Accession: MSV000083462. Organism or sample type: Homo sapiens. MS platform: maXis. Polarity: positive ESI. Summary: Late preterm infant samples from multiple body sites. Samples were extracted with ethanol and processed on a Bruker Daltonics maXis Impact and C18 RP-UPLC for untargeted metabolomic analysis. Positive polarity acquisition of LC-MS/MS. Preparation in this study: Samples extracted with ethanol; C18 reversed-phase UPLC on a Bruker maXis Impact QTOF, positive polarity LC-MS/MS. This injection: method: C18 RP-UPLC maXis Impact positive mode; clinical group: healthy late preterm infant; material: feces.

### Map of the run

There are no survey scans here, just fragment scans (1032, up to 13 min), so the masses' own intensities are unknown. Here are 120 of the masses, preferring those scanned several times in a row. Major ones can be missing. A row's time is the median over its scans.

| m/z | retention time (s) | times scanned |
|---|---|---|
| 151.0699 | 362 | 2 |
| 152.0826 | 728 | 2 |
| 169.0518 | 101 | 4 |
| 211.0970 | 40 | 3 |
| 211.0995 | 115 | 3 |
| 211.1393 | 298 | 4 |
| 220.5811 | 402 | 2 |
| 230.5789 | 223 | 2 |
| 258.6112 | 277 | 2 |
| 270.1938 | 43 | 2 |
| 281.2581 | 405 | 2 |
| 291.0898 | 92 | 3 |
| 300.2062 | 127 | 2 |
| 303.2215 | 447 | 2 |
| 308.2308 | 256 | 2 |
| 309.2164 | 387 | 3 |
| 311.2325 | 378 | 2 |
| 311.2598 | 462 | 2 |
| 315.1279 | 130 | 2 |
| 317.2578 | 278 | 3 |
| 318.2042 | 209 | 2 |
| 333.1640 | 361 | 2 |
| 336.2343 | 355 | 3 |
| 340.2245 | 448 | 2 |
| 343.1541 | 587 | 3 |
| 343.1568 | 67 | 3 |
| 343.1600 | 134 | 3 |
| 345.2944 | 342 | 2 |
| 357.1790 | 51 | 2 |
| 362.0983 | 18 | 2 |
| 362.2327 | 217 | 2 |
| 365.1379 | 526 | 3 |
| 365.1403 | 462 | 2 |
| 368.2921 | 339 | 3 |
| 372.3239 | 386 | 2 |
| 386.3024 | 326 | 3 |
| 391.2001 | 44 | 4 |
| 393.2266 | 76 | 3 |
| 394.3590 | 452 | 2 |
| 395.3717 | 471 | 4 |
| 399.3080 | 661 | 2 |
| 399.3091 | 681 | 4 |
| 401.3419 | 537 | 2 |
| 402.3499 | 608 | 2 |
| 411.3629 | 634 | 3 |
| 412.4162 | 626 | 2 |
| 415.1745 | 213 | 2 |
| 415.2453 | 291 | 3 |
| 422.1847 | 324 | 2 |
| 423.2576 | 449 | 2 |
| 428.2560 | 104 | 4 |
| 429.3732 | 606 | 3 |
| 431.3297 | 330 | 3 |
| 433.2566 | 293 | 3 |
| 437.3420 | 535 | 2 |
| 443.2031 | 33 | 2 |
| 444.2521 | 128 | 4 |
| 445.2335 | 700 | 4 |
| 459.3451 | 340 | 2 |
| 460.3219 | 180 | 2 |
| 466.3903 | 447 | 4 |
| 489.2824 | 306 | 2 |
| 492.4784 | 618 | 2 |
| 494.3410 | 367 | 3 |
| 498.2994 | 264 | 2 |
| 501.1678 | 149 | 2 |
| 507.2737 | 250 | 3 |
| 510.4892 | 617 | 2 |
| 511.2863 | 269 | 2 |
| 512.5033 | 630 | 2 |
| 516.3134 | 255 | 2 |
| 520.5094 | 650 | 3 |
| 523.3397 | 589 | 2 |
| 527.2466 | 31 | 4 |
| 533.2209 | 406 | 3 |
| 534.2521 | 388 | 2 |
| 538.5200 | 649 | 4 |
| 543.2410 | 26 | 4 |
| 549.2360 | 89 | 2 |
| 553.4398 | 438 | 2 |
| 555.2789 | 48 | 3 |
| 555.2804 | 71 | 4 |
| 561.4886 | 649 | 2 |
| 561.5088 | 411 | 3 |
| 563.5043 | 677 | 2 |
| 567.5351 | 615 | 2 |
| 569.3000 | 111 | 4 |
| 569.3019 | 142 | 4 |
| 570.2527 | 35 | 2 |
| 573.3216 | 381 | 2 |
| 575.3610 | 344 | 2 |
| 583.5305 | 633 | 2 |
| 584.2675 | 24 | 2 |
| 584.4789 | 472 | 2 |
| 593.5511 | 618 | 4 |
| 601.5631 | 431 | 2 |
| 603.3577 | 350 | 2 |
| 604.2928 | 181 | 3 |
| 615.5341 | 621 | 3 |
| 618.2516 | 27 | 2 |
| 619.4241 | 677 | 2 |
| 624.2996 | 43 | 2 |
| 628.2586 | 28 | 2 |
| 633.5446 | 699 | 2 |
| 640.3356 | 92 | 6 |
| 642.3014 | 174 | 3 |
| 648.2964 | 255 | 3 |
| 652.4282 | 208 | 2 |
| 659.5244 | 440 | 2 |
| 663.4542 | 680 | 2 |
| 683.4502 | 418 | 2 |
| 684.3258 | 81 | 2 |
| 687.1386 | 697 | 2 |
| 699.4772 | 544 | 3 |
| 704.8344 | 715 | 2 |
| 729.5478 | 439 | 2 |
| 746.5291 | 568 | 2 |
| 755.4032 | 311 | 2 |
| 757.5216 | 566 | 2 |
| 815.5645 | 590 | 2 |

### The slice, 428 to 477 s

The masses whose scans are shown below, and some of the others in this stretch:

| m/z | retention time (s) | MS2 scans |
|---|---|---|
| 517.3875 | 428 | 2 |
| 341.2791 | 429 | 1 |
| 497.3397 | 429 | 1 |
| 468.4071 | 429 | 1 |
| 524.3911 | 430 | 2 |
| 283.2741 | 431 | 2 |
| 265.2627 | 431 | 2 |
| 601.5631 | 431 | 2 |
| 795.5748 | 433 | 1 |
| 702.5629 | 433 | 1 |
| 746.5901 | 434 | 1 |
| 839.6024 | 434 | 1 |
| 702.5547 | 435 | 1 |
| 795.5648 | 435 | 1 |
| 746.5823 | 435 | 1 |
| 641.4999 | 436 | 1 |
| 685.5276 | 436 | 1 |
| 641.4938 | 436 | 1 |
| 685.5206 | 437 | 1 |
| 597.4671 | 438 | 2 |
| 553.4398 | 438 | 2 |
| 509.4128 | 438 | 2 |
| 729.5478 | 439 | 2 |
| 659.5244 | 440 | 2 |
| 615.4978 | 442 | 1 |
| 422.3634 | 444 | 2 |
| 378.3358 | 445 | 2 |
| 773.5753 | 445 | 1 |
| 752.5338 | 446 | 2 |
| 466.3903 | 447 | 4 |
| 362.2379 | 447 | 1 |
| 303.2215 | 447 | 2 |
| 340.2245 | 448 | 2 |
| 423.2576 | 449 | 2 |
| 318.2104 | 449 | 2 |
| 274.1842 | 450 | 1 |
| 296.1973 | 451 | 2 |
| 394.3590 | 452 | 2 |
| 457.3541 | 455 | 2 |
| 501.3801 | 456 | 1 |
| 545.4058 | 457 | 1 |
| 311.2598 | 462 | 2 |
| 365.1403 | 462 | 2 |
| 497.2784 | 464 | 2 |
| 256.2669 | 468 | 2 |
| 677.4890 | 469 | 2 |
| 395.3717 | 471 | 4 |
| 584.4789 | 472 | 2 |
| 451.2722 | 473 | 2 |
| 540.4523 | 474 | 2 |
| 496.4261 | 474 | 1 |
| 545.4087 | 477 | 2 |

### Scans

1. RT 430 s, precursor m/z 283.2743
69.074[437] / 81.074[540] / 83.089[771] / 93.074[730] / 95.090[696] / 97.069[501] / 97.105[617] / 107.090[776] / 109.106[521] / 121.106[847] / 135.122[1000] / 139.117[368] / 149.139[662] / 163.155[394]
No confident formula. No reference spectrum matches.

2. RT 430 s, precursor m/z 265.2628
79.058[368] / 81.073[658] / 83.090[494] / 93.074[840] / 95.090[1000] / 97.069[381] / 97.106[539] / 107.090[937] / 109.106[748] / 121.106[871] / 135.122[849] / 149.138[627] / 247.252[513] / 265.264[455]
Ion formula probably C17H33N2+. Some main peaks are unassigned, so the spectrum may be mixed.

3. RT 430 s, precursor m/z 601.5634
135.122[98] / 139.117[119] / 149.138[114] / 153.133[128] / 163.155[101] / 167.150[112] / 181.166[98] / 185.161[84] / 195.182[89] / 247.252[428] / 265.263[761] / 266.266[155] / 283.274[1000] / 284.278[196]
Fragments with one fitting formula: 163.155 C6H19N4O+, 149.138 C5H17N4O+. No confident formula. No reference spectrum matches.

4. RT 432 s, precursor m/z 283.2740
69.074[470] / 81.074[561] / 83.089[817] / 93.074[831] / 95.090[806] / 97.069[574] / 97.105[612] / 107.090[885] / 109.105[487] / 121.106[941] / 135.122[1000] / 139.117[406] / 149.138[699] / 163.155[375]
No confident formula. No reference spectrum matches.

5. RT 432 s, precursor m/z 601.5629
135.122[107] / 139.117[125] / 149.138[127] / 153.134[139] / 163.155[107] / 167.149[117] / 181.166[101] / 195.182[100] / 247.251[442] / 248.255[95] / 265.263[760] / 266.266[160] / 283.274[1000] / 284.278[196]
Fragments with one fitting formula: 163.155 C6H19N4O+, 149.138 C5H17N4O+. No confident formula. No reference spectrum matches.

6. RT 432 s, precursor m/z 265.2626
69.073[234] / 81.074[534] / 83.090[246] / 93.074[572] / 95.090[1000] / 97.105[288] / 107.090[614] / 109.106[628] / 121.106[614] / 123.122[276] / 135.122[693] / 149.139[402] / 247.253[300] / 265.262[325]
Ion formula probably C17H33N2+. Some main peaks are unassigned, so the spectrum may be mixed.

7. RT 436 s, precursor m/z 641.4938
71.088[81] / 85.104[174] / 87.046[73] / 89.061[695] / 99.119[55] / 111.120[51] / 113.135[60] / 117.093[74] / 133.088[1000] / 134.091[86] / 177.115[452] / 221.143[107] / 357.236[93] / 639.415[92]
Fragments with one fitting formula: 117.093 C6H13O2+, 113.135 C8H17+, 89.061 C4H9O2+, 87.046 C4H7O2+. Commonly read as 89.061 (polyethylene glycol unit), though other structures fit. No confident formula. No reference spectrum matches.

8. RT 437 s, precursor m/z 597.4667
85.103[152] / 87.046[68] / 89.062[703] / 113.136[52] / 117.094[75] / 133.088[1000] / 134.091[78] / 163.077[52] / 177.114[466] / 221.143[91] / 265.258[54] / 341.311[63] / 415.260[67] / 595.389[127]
Fragments with one fitting formula: 89.062 C4H9O2+, 87.046 C4H7O2+, 85.103 C6H13+. Commonly read as 89.062 (polyethylene glycol unit), though other structures fit. No confident formula. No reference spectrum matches.

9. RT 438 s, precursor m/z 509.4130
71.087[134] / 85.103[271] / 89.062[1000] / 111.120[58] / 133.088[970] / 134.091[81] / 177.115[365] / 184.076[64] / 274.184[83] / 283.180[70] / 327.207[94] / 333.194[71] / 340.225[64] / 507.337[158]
Fragments with one fitting formula: 71.087 C5H11+. No confident formula. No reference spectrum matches.

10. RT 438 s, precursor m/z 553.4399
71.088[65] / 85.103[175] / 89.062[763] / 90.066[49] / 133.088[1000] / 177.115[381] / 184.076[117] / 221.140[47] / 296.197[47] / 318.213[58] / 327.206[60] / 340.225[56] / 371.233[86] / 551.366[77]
Ion formula probably C28H61N2O8+. Another ion of the same compound would help confirm this. Estimated probability 0.87.
Peak assignments:
m/z 327.206 C14H31O8+
m/z 184.076 C12H10NO+
m/z 85.103 C6H13+
m/z 71.088 C5H11+

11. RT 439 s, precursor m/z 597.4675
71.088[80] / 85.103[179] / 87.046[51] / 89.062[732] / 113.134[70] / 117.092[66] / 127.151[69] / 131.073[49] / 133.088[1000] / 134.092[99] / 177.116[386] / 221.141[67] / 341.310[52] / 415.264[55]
Fragments with one fitting formula: 113.134 C8H17+, 89.062 C4H9O2+, 87.046 C4H7O2+, 85.103 C6H13+. Commonly read as 89.062 (polyethylene glycol unit), though other structures fit. No confident formula. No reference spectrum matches.

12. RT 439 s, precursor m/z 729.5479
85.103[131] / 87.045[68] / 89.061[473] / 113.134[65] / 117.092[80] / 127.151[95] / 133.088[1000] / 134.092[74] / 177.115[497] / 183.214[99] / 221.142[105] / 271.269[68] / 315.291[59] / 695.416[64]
Fragments with one fitting formula: 113.134 C8H17+, 89.061 C4H9O2+, 87.045 C4H7O2+, 85.103 C6H13+. Commonly read as 89.061 (polyethylene glycol unit), though other structures fit. No confident formula. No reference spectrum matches.

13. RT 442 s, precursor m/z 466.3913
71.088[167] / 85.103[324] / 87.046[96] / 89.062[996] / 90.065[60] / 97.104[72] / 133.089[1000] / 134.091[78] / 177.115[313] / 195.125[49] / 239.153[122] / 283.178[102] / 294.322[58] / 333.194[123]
Fragments with one fitting formula: 89.062 C4H9O2+, 87.046 C4H7O2+, 85.103 C6H13+. Commonly read as 89.062 (polyethylene glycol unit), though other structures fit. No confident formula. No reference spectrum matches.

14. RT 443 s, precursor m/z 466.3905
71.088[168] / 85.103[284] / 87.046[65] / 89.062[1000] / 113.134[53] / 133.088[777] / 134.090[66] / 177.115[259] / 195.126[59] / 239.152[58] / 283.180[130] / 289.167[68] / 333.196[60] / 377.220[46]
Fragments with one fitting formula: 113.134 C8H17+, 89.062 C4H9O2+, 87.046 C4H7O2+, 85.103 C6H13+. Commonly read as 89.062 (polyethylene glycol unit), though other structures fit. No confident formula. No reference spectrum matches.

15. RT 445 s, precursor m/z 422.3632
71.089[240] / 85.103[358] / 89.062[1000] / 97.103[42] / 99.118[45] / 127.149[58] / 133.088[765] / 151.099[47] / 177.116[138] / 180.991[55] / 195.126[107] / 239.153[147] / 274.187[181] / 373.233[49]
Fragments with one fitting formula: 127.149 C9H19+, 89.062 C4H9O2+, 85.103 C6H13+. Commonly read as 89.062 (polyethylene glycol unit), though other structures fit. No confident formula. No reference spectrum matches.

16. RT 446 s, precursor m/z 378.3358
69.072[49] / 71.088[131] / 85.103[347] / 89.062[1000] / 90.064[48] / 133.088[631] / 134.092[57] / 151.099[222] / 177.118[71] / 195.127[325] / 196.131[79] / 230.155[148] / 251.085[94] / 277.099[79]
Fragments with one fitting formula: 89.062 C4H9O2+, 85.103 C6H13+. Commonly read as 89.062 (polyethylene glycol unit), though other structures fit. No confident formula. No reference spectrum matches.

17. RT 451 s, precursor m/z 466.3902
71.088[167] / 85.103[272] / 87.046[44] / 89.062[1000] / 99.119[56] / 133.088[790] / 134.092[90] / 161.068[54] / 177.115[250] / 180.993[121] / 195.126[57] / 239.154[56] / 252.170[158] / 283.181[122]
Fragments with one fitting formula: 99.119 C7H15+, 89.062 C4H9O2+, 85.103 C6H13+. Commonly read as 89.062 (polyethylene glycol unit), though other structures fit. No confident formula. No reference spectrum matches.

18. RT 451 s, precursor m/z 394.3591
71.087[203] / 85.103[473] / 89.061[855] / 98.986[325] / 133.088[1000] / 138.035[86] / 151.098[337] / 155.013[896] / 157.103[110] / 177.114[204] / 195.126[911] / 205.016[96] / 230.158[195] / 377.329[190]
Fragments with one fitting formula: 89.061 C4H9O2+, 85.103 C6H13+, 71.087 C5H11+. Commonly read as 89.061 (polyethylene glycol unit), though other structures fit. No confident formula. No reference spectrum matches.

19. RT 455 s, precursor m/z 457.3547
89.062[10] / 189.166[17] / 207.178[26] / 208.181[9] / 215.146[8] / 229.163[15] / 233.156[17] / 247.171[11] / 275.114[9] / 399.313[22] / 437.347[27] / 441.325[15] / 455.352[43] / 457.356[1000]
Ion formula probably C24H50NaO6+. Another ion of the same compound would help confirm this.

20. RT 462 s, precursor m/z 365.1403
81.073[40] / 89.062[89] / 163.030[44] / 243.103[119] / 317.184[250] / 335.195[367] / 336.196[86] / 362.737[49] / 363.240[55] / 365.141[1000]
Ion formula probably C20H22NaO5+. This scan alone may not settle the call.

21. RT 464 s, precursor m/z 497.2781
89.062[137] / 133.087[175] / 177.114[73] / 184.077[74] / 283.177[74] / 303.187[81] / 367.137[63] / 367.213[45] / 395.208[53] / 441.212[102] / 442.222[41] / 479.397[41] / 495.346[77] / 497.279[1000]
Mass differences fit C4H8 to 441.212. No confident formula. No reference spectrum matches.

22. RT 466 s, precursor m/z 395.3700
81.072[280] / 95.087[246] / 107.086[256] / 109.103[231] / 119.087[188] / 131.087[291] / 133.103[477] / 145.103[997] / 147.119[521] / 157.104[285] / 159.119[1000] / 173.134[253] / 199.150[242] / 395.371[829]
C29H47+; most likely C29H50O2 as [M+H-2H2O]+. No structure assigned. Estimated probability 0.90. Likely class: Steroids and steroid derivatives.
Peak assignments:
m/z 395.371 C29H47+ precursor
m/z 199.150 C15H19+
m/z 173.134 C13H17+
m/z 159.119 C12H15+
m/z 145.103 C11H13+
m/z 133.103 C10H13+
m/z 131.087 C10H11+
m/z 119.087 C9H11+
m/z 109.103 C8H13+
m/z 107.086 C8H11+
m/z 95.087 C7H11+
m/z 81.072 C6H9+

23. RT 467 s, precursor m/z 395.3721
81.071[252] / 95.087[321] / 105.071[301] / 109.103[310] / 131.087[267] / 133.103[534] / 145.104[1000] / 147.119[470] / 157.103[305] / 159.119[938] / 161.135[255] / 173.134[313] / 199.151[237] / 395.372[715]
Ion formula probably C29H47+. Estimated probability 0.89. Likely class: Steroids and steroid derivatives. This scan alone may not settle the call.
Peak assignments:
m/z 395.372 C29H47+ precursor
m/z 199.151 C15H19+
m/z 173.134 C13H17+
m/z 161.135 C12H17+
m/z 159.119 C12H15+
m/z 157.103 C12H13+
m/z 147.119 C11H15+
m/z 133.103 C10H13+
m/z 131.087 C10H11+
m/z 109.103 C8H13+
m/z 105.071 C8H9+
m/z 95.087 C7H11+
m/z 81.071 C6H9+

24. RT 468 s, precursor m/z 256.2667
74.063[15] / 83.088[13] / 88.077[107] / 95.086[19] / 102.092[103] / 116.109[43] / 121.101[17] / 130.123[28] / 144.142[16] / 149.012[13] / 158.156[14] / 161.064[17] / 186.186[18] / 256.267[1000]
[M+H]+ of C16H33NO; a weak lead is amylamine-C11:0, CCCCCCCCCCC(=O)NCCCCC or something close to it. Estimated probability 0.67. Likely class: Fatty Acyls. This scan alone may not settle the call.
Peak assignments:
m/z 256.267 C16H34NO+ precursor
m/z 186.186 C11H24NO+ loss of C5H10
m/z 158.156 C9H20NO+ loss of C7H14
m/z 130.123 C7H16NO+
m/z 121.101 C9H13+
m/z 116.109 C6H14NO+
m/z 102.092 C5H12NO+
m/z 95.086 C7H11+
m/z 88.077 C4H10NO+
m/z 83.088 C6H11+

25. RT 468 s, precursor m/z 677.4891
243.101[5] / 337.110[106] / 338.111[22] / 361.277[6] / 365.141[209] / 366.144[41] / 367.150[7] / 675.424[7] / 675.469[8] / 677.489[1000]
Ion formula probably C34H70NaO11+. Another ion of the same compound would help confirm this.

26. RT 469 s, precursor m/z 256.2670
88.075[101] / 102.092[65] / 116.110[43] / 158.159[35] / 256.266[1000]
C16H34NO+; most likely C16H33NO as [M+H]+. No structure assigned. This scan alone may not settle the call. Estimated probability 0.78.
Peak assignments:
m/z 256.266 C16H34NO+ precursor
m/z 102.092 C5H12NO+
m/z 88.075 C4H10NO+
Possible structures for C16H33NO [M+H]+ (probability):
N-octyloctanamide, CCCCCCCCNC(=O)CCCCCCC, p=35%
Palmitamide, CCCCCCCCCCCCCCCC(N)=O, p=5%
N-dodecylbutanamide, CCCCCCCCCCCCNC(=O)CCC, p=5%
N-tetradecylacetamide, CCCCCCCCCCCCCCNC(C)=O, p=4%
other, p=51%

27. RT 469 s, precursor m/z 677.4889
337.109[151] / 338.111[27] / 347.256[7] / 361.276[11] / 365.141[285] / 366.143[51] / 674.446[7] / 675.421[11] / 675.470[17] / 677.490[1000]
Ion formula probably C34H70NaO11+. Another ion of the same compound would help confirm this.

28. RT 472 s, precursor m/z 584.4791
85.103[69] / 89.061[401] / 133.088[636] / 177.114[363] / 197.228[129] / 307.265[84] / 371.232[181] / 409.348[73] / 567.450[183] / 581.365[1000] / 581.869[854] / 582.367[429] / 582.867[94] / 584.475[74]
Ion formula probably C30H66NO9+. This scan alone may not settle the call. Some main peaks are unassigned, so the spectrum may be mixed.

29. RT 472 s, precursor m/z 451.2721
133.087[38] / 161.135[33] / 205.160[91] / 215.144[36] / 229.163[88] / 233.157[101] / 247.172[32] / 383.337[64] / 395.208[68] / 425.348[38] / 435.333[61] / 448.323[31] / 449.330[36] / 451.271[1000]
Ion formula probably C25H39O7+.

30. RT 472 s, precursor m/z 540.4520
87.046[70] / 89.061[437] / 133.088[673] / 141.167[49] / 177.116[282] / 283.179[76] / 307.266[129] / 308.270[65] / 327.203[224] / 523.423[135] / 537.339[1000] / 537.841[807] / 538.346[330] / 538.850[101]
Ion formula probably C28H62NO8+. This scan alone may not settle the call. Some main peaks are unassigned, so the spectrum may be mixed.

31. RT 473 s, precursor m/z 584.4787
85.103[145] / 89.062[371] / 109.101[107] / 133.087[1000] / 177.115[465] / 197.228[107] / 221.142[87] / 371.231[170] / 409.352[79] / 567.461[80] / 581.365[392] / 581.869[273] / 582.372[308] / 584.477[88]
Ion formula probably C30H66NO9+. This scan alone may not settle the call. Estimated probability 0.67.
Peak assignments:
m/z 584.477 C30H66NO9+ precursor
m/z 371.231 C16H35O9+
m/z 197.228 C14H29+
m/z 133.087 C6H13O3+
m/z 109.101 C8H13+
m/z 89.062 C4H9O2+
m/z 85.103 C6H13+

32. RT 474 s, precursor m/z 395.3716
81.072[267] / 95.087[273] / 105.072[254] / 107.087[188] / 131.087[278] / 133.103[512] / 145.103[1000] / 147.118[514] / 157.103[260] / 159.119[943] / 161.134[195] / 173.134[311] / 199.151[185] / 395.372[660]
Ion formula probably C29H47+. This scan alone may not settle the call. Estimated probability 0.73.
Peak assignments:
m/z 395.372 C29H47+ precursor
m/z 199.151 C15H19+
m/z 173.134 C13H17+
m/z 161.134 C12H17+
m/z 159.119 C12H15+
m/z 157.103 C12H13+
m/z 147.118 C11H15+
m/z 145.103 C11H13+
m/z 133.103 C10H13+
m/z 131.087 C10H11+
m/z 107.087 C8H11+
m/z 105.072 C8H9+
m/z 95.087 C7H11+
m/z 81.072 C6H9+

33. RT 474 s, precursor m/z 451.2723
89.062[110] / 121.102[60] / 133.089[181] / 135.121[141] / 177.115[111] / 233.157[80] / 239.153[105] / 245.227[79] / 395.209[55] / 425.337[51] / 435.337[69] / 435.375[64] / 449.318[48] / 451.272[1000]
Ion formula probably C23H40NaO7+. Another ion of the same compound would help confirm this.

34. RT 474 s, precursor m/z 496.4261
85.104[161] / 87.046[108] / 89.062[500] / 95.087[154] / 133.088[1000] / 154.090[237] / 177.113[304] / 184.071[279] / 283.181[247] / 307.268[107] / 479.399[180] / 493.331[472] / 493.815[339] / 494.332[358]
Ion formula probably C26H58NO7+. This scan alone may not settle the call.

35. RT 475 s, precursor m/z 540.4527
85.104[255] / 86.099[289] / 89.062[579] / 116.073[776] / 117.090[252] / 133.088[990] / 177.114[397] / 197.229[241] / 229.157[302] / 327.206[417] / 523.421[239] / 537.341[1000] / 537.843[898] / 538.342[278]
Ion formula probably C28H62NO8+. This scan alone may not settle the call. Estimated probability 0.69.
Peak assignments:
m/z 523.421 C28H59O8+ loss of NH3
m/z 327.206 C14H31O8+
m/z 229.157 C16H21O+
m/z 197.229 C14H29+
m/z 117.090 C6H13O2+

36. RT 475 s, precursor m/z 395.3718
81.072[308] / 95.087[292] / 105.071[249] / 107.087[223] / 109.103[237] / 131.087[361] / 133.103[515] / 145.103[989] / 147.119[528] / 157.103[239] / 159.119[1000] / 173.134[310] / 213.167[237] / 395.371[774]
Ion formula probably C29H47+. This scan alone may not settle the call. Estimated probability 0.55.
Peak assignments:
m/z 395.371 C29H47+ precursor
m/z 213.167 C16H21+
m/z 173.134 C13H17+
m/z 159.119 C12H15+
m/z 157.103 C12H13+
m/z 147.119 C11H15+
m/z 145.103 C11H13+
m/z 133.103 C10H13+
m/z 131.087 C10H11+
m/z 109.103 C8H13+
m/z 107.087 C8H11+
m/z 105.071 C8H9+
m/z 95.087 C7H11+
m/z 81.072 C6H9+

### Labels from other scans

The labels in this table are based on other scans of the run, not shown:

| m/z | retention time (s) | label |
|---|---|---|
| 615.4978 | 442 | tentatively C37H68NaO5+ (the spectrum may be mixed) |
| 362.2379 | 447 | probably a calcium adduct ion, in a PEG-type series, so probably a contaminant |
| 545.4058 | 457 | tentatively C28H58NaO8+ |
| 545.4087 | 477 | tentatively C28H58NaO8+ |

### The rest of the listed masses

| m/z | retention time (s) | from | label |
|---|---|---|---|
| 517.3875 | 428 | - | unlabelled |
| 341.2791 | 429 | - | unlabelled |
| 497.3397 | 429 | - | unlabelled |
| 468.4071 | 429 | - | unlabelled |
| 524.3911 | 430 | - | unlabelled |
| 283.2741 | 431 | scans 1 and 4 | unlabelled |
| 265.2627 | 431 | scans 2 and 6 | tentatively C17H33N2+ (the spectrum may be mixed) |
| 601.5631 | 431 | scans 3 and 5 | unlabelled |
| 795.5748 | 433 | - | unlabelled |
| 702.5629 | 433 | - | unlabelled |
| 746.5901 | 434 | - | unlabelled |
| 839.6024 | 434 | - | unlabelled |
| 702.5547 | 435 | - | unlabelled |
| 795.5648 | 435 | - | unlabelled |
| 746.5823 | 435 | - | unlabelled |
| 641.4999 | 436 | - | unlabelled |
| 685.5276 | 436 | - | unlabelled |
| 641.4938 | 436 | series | probably a PEG-type polymer or detergent, in a series with steps of C2H4O |
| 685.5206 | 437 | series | probably a PEG-type polymer or detergent, in a series with steps of C2H4O |
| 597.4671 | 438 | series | probably a PEG-type polymer or detergent, in a series with steps of C2H4O |
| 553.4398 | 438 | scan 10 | tentatively C28H61N2O8+ |
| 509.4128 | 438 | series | probably a PEG-type polymer or detergent, in a series with steps of C2H4O |
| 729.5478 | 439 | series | probably a PEG-type polymer or detergent, in a series with steps of C2H4O |
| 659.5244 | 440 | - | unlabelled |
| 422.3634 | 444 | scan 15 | unlabelled |
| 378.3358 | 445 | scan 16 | unlabelled |
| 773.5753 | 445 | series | probably a PEG-type polymer or detergent, in a series with steps of C2H4O |
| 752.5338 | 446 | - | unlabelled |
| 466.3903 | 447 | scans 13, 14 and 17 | unlabelled |
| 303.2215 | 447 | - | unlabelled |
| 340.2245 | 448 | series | probably a PEG-type polymer or detergent, in a series with steps of C2H4O |
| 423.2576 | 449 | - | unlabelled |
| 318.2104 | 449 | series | probably a PEG-type polymer or detergent, in a series with steps of C2H4O |
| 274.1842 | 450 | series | probably a PEG-type polymer or detergent, in a series with steps of C2H4O |
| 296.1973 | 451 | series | probably a PEG-type polymer or detergent, in a series with steps of C2H4O |
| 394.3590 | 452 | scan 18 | unlabelled |
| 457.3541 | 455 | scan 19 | tentatively C24H50NaO6+ |
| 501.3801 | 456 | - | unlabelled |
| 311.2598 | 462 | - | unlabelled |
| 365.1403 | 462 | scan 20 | tentatively C20H22NaO5+ |
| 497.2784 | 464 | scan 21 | unlabelled |
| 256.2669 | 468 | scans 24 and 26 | tentatively amylamine-C11:0 or an isomer, C16H33NO [M+H]+ |
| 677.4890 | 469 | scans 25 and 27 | tentatively C34H70NaO11+ |
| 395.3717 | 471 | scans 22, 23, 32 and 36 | probably C29H50O2 [M+H-2H2O]+ |
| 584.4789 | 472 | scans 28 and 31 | tentatively C30H66NO9+ (the spectrum may be mixed) |
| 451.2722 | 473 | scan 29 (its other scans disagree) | tentatively C25H39O7+ |
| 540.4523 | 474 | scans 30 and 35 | tentatively C28H62NO8+ (the spectrum may be mixed) |
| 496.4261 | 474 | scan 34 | tentatively C26H58NO7+ |